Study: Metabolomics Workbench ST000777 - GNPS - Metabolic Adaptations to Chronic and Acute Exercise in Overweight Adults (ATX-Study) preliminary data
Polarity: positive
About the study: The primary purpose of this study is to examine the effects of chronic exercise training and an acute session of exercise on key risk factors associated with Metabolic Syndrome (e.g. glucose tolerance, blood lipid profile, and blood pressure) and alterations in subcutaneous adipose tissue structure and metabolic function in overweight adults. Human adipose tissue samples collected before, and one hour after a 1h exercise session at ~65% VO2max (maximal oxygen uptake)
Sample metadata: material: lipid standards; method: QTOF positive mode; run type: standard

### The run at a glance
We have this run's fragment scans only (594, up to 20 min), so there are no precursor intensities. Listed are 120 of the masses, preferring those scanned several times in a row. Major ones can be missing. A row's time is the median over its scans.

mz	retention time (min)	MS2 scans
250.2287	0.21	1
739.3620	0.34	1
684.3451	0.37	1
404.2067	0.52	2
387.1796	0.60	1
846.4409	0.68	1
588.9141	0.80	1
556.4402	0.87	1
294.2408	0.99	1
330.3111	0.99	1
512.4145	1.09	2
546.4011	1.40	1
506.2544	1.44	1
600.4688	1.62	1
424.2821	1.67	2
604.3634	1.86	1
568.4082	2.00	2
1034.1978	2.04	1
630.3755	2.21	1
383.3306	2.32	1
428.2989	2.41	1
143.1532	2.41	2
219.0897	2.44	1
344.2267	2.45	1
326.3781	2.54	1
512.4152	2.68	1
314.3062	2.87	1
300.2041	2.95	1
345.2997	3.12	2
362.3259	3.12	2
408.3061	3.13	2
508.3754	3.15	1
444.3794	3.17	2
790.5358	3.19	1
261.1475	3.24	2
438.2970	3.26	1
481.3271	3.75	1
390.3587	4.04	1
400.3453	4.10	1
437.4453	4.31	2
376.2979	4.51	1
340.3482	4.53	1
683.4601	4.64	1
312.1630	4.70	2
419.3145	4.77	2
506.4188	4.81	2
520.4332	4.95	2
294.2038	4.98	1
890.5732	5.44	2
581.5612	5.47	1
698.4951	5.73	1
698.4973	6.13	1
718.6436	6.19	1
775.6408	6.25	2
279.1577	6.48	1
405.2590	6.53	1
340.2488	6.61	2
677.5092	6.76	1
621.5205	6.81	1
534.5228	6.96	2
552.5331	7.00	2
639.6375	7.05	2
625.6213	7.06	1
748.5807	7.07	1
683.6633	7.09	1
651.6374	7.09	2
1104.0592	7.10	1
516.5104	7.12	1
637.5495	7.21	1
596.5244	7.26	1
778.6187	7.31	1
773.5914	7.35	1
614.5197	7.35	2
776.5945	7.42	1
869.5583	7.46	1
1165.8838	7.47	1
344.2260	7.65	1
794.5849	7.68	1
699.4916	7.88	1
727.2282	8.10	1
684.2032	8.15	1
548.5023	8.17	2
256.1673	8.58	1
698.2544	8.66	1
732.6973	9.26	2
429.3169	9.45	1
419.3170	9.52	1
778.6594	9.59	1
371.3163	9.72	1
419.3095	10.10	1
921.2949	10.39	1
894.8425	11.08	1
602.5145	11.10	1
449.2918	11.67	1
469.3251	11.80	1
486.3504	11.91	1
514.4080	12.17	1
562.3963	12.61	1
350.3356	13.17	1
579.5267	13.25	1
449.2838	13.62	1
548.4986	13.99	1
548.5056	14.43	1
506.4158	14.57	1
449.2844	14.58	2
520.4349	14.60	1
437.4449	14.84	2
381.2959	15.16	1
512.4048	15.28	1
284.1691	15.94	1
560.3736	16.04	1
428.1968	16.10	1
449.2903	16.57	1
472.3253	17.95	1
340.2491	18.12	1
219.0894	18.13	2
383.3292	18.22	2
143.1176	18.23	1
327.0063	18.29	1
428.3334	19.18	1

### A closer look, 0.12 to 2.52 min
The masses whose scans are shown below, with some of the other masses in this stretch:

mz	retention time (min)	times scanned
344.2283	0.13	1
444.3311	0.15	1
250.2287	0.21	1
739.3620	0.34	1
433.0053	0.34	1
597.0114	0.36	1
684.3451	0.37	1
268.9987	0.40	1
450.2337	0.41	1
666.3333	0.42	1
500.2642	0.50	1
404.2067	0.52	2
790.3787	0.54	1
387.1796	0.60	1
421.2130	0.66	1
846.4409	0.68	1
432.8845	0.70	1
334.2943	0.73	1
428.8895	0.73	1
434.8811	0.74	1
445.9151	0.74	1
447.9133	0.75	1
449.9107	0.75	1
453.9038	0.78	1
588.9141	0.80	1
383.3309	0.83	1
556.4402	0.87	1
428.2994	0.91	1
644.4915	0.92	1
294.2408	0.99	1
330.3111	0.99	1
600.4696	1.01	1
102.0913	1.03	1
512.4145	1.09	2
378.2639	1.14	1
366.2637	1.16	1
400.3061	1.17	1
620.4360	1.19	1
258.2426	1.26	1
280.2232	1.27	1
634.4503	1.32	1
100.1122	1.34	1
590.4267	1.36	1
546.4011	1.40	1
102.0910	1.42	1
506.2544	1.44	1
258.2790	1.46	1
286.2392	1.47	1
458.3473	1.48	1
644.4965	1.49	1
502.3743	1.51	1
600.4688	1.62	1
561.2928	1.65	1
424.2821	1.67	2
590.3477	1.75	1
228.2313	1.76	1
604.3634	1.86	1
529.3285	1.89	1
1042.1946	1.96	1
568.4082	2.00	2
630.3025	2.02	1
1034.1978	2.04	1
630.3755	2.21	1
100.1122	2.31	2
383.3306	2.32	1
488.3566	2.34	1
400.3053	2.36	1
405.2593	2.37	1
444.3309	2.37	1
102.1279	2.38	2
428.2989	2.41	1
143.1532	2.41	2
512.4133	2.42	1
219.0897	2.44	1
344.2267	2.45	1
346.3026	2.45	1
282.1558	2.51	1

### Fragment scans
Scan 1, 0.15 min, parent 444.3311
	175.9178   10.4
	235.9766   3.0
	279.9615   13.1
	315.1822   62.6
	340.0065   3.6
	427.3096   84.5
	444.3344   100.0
Composition C24H46NO6+; not identified further. A better scan would help confirm this.

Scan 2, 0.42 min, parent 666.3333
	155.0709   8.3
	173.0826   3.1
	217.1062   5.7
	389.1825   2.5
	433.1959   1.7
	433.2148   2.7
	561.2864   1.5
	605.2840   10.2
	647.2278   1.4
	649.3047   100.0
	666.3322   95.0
Likely formula C30H48O15 ([M+NH4]+, ion C30H52NO15+). Class: Carboxylic acids and derivatives.
Chance of each structure for C30H48O15 [M+NH4]+: O=C1CCCCC(=O)OCCOCCOC(=O)CCCCC(=O)OCCOCCOC(=O)CCCCC(=O)OCCOCCO1 (in silico) (20%); something else (80%)
Annotated peaks: m/z 155.0709 C8H11O3+; m/z 217.1062 C10H17O5+; m/z 605.2840 C28H45O14+ loss of C2H7NO; m/z 649.3047 C30H49O15+ loss of NH3; m/z 666.3322 C30H52NO15+ (precursor)

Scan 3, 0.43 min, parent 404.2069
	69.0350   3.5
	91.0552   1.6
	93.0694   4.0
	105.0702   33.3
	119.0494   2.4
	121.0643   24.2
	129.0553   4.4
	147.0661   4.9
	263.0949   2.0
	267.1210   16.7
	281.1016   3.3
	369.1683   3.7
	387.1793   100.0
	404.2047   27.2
Likely formula C22H26O6 ([M+NH4]+, ion C22H30NO6+).
Chance of each structure for C22H26O6 [M+NH4]+: Cc1ccc(C2OC3COC(c4ccc(C)cc4)OC3C(C(O)CO)O2)cc1 (47%); Cc1cccc(C2OC3COC(c4cccc(C)c4)OC3C(C(O)CO)O2)c1 (6%); Cc1ccccc1C1OC2COC(c3ccccc3C)OC2C(C(O)CO)O1 (5%); Cc1ccc(C2OCC(C3OC(c4ccc(C)cc4)OC3C(O)CO)O2)cc1 (4%); something else (38%)
Annotated peaks: m/z 93.0694 C7H9+; m/z 105.0702 C8H9+; m/z 121.0643 C8H9O+; m/z 129.0553 C6H9O3+; m/z 147.0661 C6H11O4+; m/z 267.1210 C14H19O5+; m/z 387.1793 C22H27O6+ loss of NH3; m/z 404.2047 C22H30NO6+ (precursor)

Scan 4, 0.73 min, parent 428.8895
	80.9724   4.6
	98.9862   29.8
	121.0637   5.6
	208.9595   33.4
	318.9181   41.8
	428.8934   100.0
Composition C9H16Cl6O4P+; not identified further. Another ion of the same compound would help confirm this.

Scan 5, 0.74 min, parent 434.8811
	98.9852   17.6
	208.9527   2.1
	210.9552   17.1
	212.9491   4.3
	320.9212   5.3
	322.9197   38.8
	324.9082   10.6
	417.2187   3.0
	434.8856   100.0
Likely inorganic or metal-containing ion.

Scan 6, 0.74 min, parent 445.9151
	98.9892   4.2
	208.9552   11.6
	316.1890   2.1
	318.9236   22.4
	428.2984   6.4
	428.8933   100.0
[M+NH4]+ of C9H15Cl6O4P, probably Tris(1,3-dichloro-2-propyl) phosphate, O=P(OC(CCl)CCl)(OC(CCl)CCl)OC(CCl)CCl. Class: Organic phosphoric acids and derivatives.
Chance of each structure for C9H15Cl6O4P [M+NH4]+: Tris(1,3-dichloro-2-propyl) phosphate, O=P(OC(CCl)CCl)(OC(CCl)CCl)OC(CCl)CCl (74%); tris(2,3-dichloropropyl) phosphate, O=P(OCC(Cl)CCl)(OCC(Cl)CCl)OCC(Cl)CCl (7%); something else (19%)
Annotated peaks: m/z 428.8933 C9H16Cl6O4P+ loss of NH3

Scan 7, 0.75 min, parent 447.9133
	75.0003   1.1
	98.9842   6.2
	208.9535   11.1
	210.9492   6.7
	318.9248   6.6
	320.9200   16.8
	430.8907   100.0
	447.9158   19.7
Ion formula probably C9H19Cl6NO4P+. What was isolated is the M+2 isotope of that ion.

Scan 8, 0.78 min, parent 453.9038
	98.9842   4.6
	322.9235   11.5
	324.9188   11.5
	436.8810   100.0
Likely inorganic or metal-containing ion.

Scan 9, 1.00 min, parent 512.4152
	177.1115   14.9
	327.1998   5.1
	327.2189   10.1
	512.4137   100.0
Tentatively Dodecylheptaglycol, CCCCCCCCCCCCOCCOCCOCCOCCOCCOCCOCCO or a related isomer (C26H54O8, [M+NH4]+). Class: Organooxygen compounds.
Annotated peaks: m/z 177.1115 C8H17O4+; m/z 327.1998 C14H31O8+; m/z 512.4137 C26H58NO8+ (precursor)

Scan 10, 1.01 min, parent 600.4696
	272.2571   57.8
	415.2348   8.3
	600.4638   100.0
Ion formula probably C30H66NO10+. A better scan would help confirm this.
Annotated peaks: m/z 272.2571 C16H34NO2+; m/z 600.4638 C30H66NO10+ (precursor)

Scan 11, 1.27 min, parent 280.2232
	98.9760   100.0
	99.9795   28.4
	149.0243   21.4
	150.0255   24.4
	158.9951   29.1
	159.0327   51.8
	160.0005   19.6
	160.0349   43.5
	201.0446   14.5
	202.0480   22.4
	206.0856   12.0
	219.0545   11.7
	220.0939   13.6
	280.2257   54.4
Ion formula probably C15H31NNaO2+. Another ion of the same compound would help confirm this. Much of the strong signal is not assigned to this ion.

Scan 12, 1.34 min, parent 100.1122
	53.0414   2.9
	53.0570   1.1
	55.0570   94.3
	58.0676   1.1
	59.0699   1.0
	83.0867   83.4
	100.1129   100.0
Composition C6H14N+; not identified further.

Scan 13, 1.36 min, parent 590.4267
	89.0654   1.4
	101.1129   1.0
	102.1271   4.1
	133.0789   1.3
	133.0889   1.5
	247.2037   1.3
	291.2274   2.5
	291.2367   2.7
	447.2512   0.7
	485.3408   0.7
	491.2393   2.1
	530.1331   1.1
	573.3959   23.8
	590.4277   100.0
Tentatively CCCCCCCCCc1ccc(OCCOCCOCCOCCOCCOCCOCCOCCO)cc1 (C31H56O9, [M+NH4]+). A better scan would help confirm this.
Chance of each structure for C31H56O9 [M+NH4]+: CCCCCCCCCc1ccc(OCCOCCOCCOCCOCCOCCOCCOCCO)cc1 (55%); CCCCC(CCCC)c1ccc(OCCOCCOCCOCCOCCOCCOCCOCCO)cc1 (3%); something else (42%)
Annotated peaks: m/z 573.3959 C31H57O9+ loss of NH3; m/z 590.4277 C31H60NO9+ (precursor)

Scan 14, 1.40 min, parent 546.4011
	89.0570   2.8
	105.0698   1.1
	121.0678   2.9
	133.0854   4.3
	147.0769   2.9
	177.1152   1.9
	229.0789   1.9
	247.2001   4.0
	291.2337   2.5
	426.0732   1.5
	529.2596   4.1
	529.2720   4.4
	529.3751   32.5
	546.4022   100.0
Likely formula C29H52O8 ([M+NH4]+, ion C29H56NO8+).
Chance of each structure for C29H52O8 [M+NH4]+: CCCCCCCCCc1ccc(OCCOCCOCCOCCOCCOCCOCCO)cc1 (49%); CCCCCCC(C)(C)c1ccc(OCCOCCOCCOCCOCCOCCOCCO)cc1 (9%); CCCCCCCCCc1ccccc1OCCOCCOCCOCCOCCOCCOCCO (8%); something else (34%)
Annotated peaks: m/z 291.2337 C19H31O2+; m/z 529.3751 C29H53O8+ loss of NH3; m/z 546.4022 C29H56NO8+ (precursor)

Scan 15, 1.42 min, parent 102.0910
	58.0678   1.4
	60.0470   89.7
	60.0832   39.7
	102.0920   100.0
Ion formula probably C5H12NO+.

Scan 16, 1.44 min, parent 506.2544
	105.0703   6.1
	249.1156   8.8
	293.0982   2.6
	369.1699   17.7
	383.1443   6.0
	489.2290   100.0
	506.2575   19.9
Ion formula probably C30H36NO6+.
Annotated peaks: m/z 105.0703 C8H9+; m/z 369.1699 C22H25O5+; m/z 489.2290 C30H33O6+ loss of NH3; m/z 506.2575 C30H36NO6+ (precursor)

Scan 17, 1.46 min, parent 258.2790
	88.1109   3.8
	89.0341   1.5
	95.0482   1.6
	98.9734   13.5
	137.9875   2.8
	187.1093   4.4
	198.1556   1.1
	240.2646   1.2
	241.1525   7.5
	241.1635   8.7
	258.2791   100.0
Ion formula probably C16H36NO+.

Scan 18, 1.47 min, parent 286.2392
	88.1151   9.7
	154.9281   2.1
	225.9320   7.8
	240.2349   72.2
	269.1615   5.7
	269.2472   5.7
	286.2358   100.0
Ion formula probably C16H32NO3+. A better scan would help confirm this.

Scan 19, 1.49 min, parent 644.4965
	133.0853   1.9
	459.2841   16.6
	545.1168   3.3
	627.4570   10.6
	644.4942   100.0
Ion formula probably C32H70NO11+. A better scan would help confirm this.
Chance of each structure for C32H66O11 [M+NH4]+: CCCCCCCCCCCCOCCOCCOCCOCCOCCOCCOCCOCCOCCOCCO (29%); something else (71%)
Annotated peaks: m/z 133.0853 C6H13O3+; m/z 459.2841 C20H43O11+; m/z 644.4942 C32H70NO11+ (precursor)

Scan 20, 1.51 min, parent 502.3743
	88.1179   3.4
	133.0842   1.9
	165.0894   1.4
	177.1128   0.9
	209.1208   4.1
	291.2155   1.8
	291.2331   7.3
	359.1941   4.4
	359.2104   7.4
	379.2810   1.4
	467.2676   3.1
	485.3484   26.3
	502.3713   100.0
Neutral losses: NH3 to 485.3484. No confident formula. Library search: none.

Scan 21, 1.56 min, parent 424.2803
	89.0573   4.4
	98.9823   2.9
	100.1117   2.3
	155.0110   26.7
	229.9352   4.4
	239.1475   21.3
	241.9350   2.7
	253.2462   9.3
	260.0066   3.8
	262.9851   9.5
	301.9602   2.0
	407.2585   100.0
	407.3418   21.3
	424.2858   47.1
Tentative formulas, best first: C20H43NO6P+ 0.30. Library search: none.

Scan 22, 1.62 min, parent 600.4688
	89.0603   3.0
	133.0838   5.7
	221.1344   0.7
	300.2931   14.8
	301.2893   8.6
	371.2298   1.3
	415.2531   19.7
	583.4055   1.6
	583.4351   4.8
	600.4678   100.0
Likely Polidocanol, CCCCCCCCCCCCOCCOCCOCCOCCOCCOCCOCCOCCOCCO or a close isomer (C30H62O10, [M+NH4]+).
Annotated peaks: m/z 89.0603 C4H9O2+; m/z 301.2893 C22H37+; m/z 371.2298 C16H35O9+; m/z 415.2531 C18H39O10+; m/z 600.4678 C30H66NO10+ (precursor)

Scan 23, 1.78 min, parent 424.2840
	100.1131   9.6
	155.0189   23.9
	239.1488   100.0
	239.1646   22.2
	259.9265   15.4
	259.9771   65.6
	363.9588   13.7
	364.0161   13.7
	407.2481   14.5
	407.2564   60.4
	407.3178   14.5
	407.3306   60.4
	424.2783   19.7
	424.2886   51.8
Neutral losses: NH3 to 407.2564. Small ions: 100.1131 C6H14N+. No confident formula. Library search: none.

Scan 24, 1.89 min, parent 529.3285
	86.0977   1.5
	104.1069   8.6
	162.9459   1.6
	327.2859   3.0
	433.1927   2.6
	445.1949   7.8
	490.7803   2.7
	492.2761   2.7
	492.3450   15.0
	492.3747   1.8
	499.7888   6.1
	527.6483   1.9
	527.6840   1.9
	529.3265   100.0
Small ions: 104.1069 C5H14NO+, 86.0977 C5H12N+. Commonly read as 104.1069 (choline), though other structures fit. No confident formula. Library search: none.

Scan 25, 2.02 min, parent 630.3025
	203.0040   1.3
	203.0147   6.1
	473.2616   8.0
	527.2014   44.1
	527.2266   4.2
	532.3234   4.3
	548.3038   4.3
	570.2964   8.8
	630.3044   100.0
Tentative formulas, best first: C30H49NO11P+ 0.15. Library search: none.

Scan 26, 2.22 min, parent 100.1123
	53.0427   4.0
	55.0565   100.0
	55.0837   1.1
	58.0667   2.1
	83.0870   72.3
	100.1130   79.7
Composition C6H14N+; not identified further.

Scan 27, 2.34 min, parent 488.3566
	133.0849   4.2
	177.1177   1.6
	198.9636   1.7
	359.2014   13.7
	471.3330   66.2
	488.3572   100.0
Neutral losses: NH3 to 471.3330. Tentative formulas, best first: C26H50NO7+ 0.74. The first would be C26H46O7 as [M+NH4]+. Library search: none.

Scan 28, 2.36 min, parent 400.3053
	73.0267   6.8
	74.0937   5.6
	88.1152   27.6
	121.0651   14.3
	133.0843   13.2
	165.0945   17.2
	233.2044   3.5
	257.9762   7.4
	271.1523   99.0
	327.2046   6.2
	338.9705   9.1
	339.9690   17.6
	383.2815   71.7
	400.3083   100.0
Tentatively Triton X-45(n=4), CC(C)(C)CC(C)(C)c1ccc(OCCOCCOCCOCCO)cc1 (C22H38O5, [M+NH4]+). Class: Benzene and substituted derivatives. A better scan would help confirm this.
Chance of each structure for C22H38O5 [M+NH4]+: Triton X-45(n=4), CC(C)(C)CC(C)(C)c1ccc(OCCOCCOCCOCCO)cc1 (61%); CCCCCC(C)(C)c1ccc(OCCOCCOCCOCCO)cc1 (3%); something else (36%)
Annotated peaks: m/z 121.0651 C8H9O+; m/z 271.1523 C14H23O5+; m/z 383.2815 C22H39O5+ loss of NH3; m/z 400.3083 C22H42NO5+ (precursor)

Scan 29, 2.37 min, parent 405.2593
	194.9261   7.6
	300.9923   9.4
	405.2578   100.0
Comes out with scan 28, and the two masses fit one molecule, C22H38O5, as [M+NH4]+ there and [M+Na]+ here. So this ion is probably C22H38NaO5+.

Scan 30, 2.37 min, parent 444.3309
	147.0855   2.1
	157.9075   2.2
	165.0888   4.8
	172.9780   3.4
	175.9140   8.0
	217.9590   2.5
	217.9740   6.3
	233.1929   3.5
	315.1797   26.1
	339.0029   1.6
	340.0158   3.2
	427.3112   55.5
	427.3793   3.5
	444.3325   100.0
Composition C24H46NO6+; not identified further. A better scan would help confirm this.

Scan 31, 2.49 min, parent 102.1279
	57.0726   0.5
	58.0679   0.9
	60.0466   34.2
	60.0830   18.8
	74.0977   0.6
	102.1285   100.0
Ion formula probably C6H16N+.

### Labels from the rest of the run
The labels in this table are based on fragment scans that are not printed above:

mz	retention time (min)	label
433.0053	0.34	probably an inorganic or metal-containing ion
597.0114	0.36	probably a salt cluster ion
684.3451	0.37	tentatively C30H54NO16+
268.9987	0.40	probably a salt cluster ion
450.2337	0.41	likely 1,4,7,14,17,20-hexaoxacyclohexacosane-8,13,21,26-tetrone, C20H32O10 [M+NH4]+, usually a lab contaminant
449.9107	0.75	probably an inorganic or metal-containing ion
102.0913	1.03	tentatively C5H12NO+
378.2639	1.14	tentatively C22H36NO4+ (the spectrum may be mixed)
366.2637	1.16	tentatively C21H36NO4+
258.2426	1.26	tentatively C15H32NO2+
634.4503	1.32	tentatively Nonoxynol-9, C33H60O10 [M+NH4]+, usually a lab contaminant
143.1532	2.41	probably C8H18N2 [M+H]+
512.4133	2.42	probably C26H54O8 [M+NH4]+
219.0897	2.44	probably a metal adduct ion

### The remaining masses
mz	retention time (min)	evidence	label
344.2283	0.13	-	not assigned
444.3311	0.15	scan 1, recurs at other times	probably C24H46NO6+ (perhaps background, or a peak's tail)
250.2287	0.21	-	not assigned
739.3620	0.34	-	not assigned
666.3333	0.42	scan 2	probably C30H48O15 [M+NH4]+
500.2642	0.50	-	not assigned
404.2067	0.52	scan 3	probably C22H26O6 [M+NH4]+
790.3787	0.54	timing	probably [2M+NH4]+ of the molecule that gives 404.2067 (C22H26O6)
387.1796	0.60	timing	probably [M+H]+ of the molecule that gives 404.2067 (C22H26O6)
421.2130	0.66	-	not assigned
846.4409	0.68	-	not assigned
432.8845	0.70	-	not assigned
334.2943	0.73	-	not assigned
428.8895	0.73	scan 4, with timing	probably [M+H]+ of the molecule that gives 445.9151 (likely Tris(1,3-dichloro-2-propyl) phosphate), usually a lab contaminant
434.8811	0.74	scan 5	probably an inorganic or metal-containing ion
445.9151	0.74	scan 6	likely Tris(1,3-dichloro-2-propyl) phosphate, C9H15Cl6O4P [M+NH4]+, usually a lab contaminant
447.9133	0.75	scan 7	perhaps an isotope peak of C9H19Cl6NO4P+
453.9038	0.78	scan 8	probably an inorganic or metal-containing ion
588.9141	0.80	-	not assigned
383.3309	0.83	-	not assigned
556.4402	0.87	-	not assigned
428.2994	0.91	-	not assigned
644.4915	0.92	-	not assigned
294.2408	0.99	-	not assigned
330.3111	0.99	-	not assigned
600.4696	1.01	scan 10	tentatively C30H66NO10+
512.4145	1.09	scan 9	tentatively Dodecylheptaglycol or an isomer, C26H54O8 [M+NH4]+, usually a lab contaminant
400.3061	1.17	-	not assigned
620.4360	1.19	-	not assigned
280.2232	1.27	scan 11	tentatively C15H31NNaO2+ (the spectrum may be mixed)
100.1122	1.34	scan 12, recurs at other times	probably C6H14N+ (perhaps background, or a peak's tail)
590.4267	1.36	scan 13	tentatively CCCCCCCCCc1ccc(OCCOCCOCCOCCOCCOCCOCCOCCO)cc1, C31H56O9 [M+NH4]+, usually a lab contaminant
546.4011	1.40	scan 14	probably C29H52O8 [M+NH4]+, in a PEG-type series, so probably a contaminant
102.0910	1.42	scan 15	tentatively C5H12NO+
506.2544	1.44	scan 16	tentatively C30H36NO6+
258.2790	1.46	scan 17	tentatively C16H36NO+
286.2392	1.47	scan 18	tentatively C16H32NO3+
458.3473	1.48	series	probably an ethoxylated polymer, in a series with steps of C2H4O
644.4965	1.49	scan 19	tentatively C32H70NO11+
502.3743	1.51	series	probably an ethoxylated polymer, in a series with steps of C2H4O
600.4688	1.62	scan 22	likely Polidocanol or an isomer, C30H62O10 [M+NH4]+, usually a lab contaminant
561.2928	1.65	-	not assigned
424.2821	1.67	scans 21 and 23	not assigned
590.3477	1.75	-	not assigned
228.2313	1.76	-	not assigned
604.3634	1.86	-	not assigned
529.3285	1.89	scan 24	not assigned
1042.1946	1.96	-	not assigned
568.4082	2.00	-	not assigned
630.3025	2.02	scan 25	not assigned
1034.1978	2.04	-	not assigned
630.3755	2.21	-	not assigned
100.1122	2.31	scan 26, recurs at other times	probably C6H14N+ (perhaps background, or a peak's tail)
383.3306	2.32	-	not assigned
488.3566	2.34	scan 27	not assigned
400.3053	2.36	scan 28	tentatively Triton X-45(n=4), C22H38O5 [M+NH4]+, usually a lab contaminant
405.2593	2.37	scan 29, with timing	probably [M+Na]+ of the molecule that gives 400.3053 (tentatively Triton X-45(n=4)), usually a lab contaminant
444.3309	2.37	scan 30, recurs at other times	probably C24H46NO6+ (perhaps background, or a peak's tail)
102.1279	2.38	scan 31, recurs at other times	tentatively C6H16N+ (perhaps background, or a peak's tail)
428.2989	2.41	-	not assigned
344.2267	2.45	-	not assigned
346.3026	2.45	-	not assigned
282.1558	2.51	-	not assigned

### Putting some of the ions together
- At 0.52 min, 3 masses probably come from one molecule, C22H26O6: 404.2067 [M+NH4]+, 387.1796 [M+H]+ and 790.3787 [2M+NH4]+.
- At 0.74 min, 2 masses probably come from one molecule, likely Tris(1,3-dichloro-2-propyl) phosphate (C9H15Cl6O4P), usually a lab contaminant: 445.9151 [M+NH4]+ and 428.8895 [M+H]+.
- At 2.36 min, 2 masses probably come from one molecule, tentatively Triton X-45(n=4) (C22H38O5), usually a lab contaminant: 400.3053 [M+NH4]+ and 405.2593 [M+Na]+.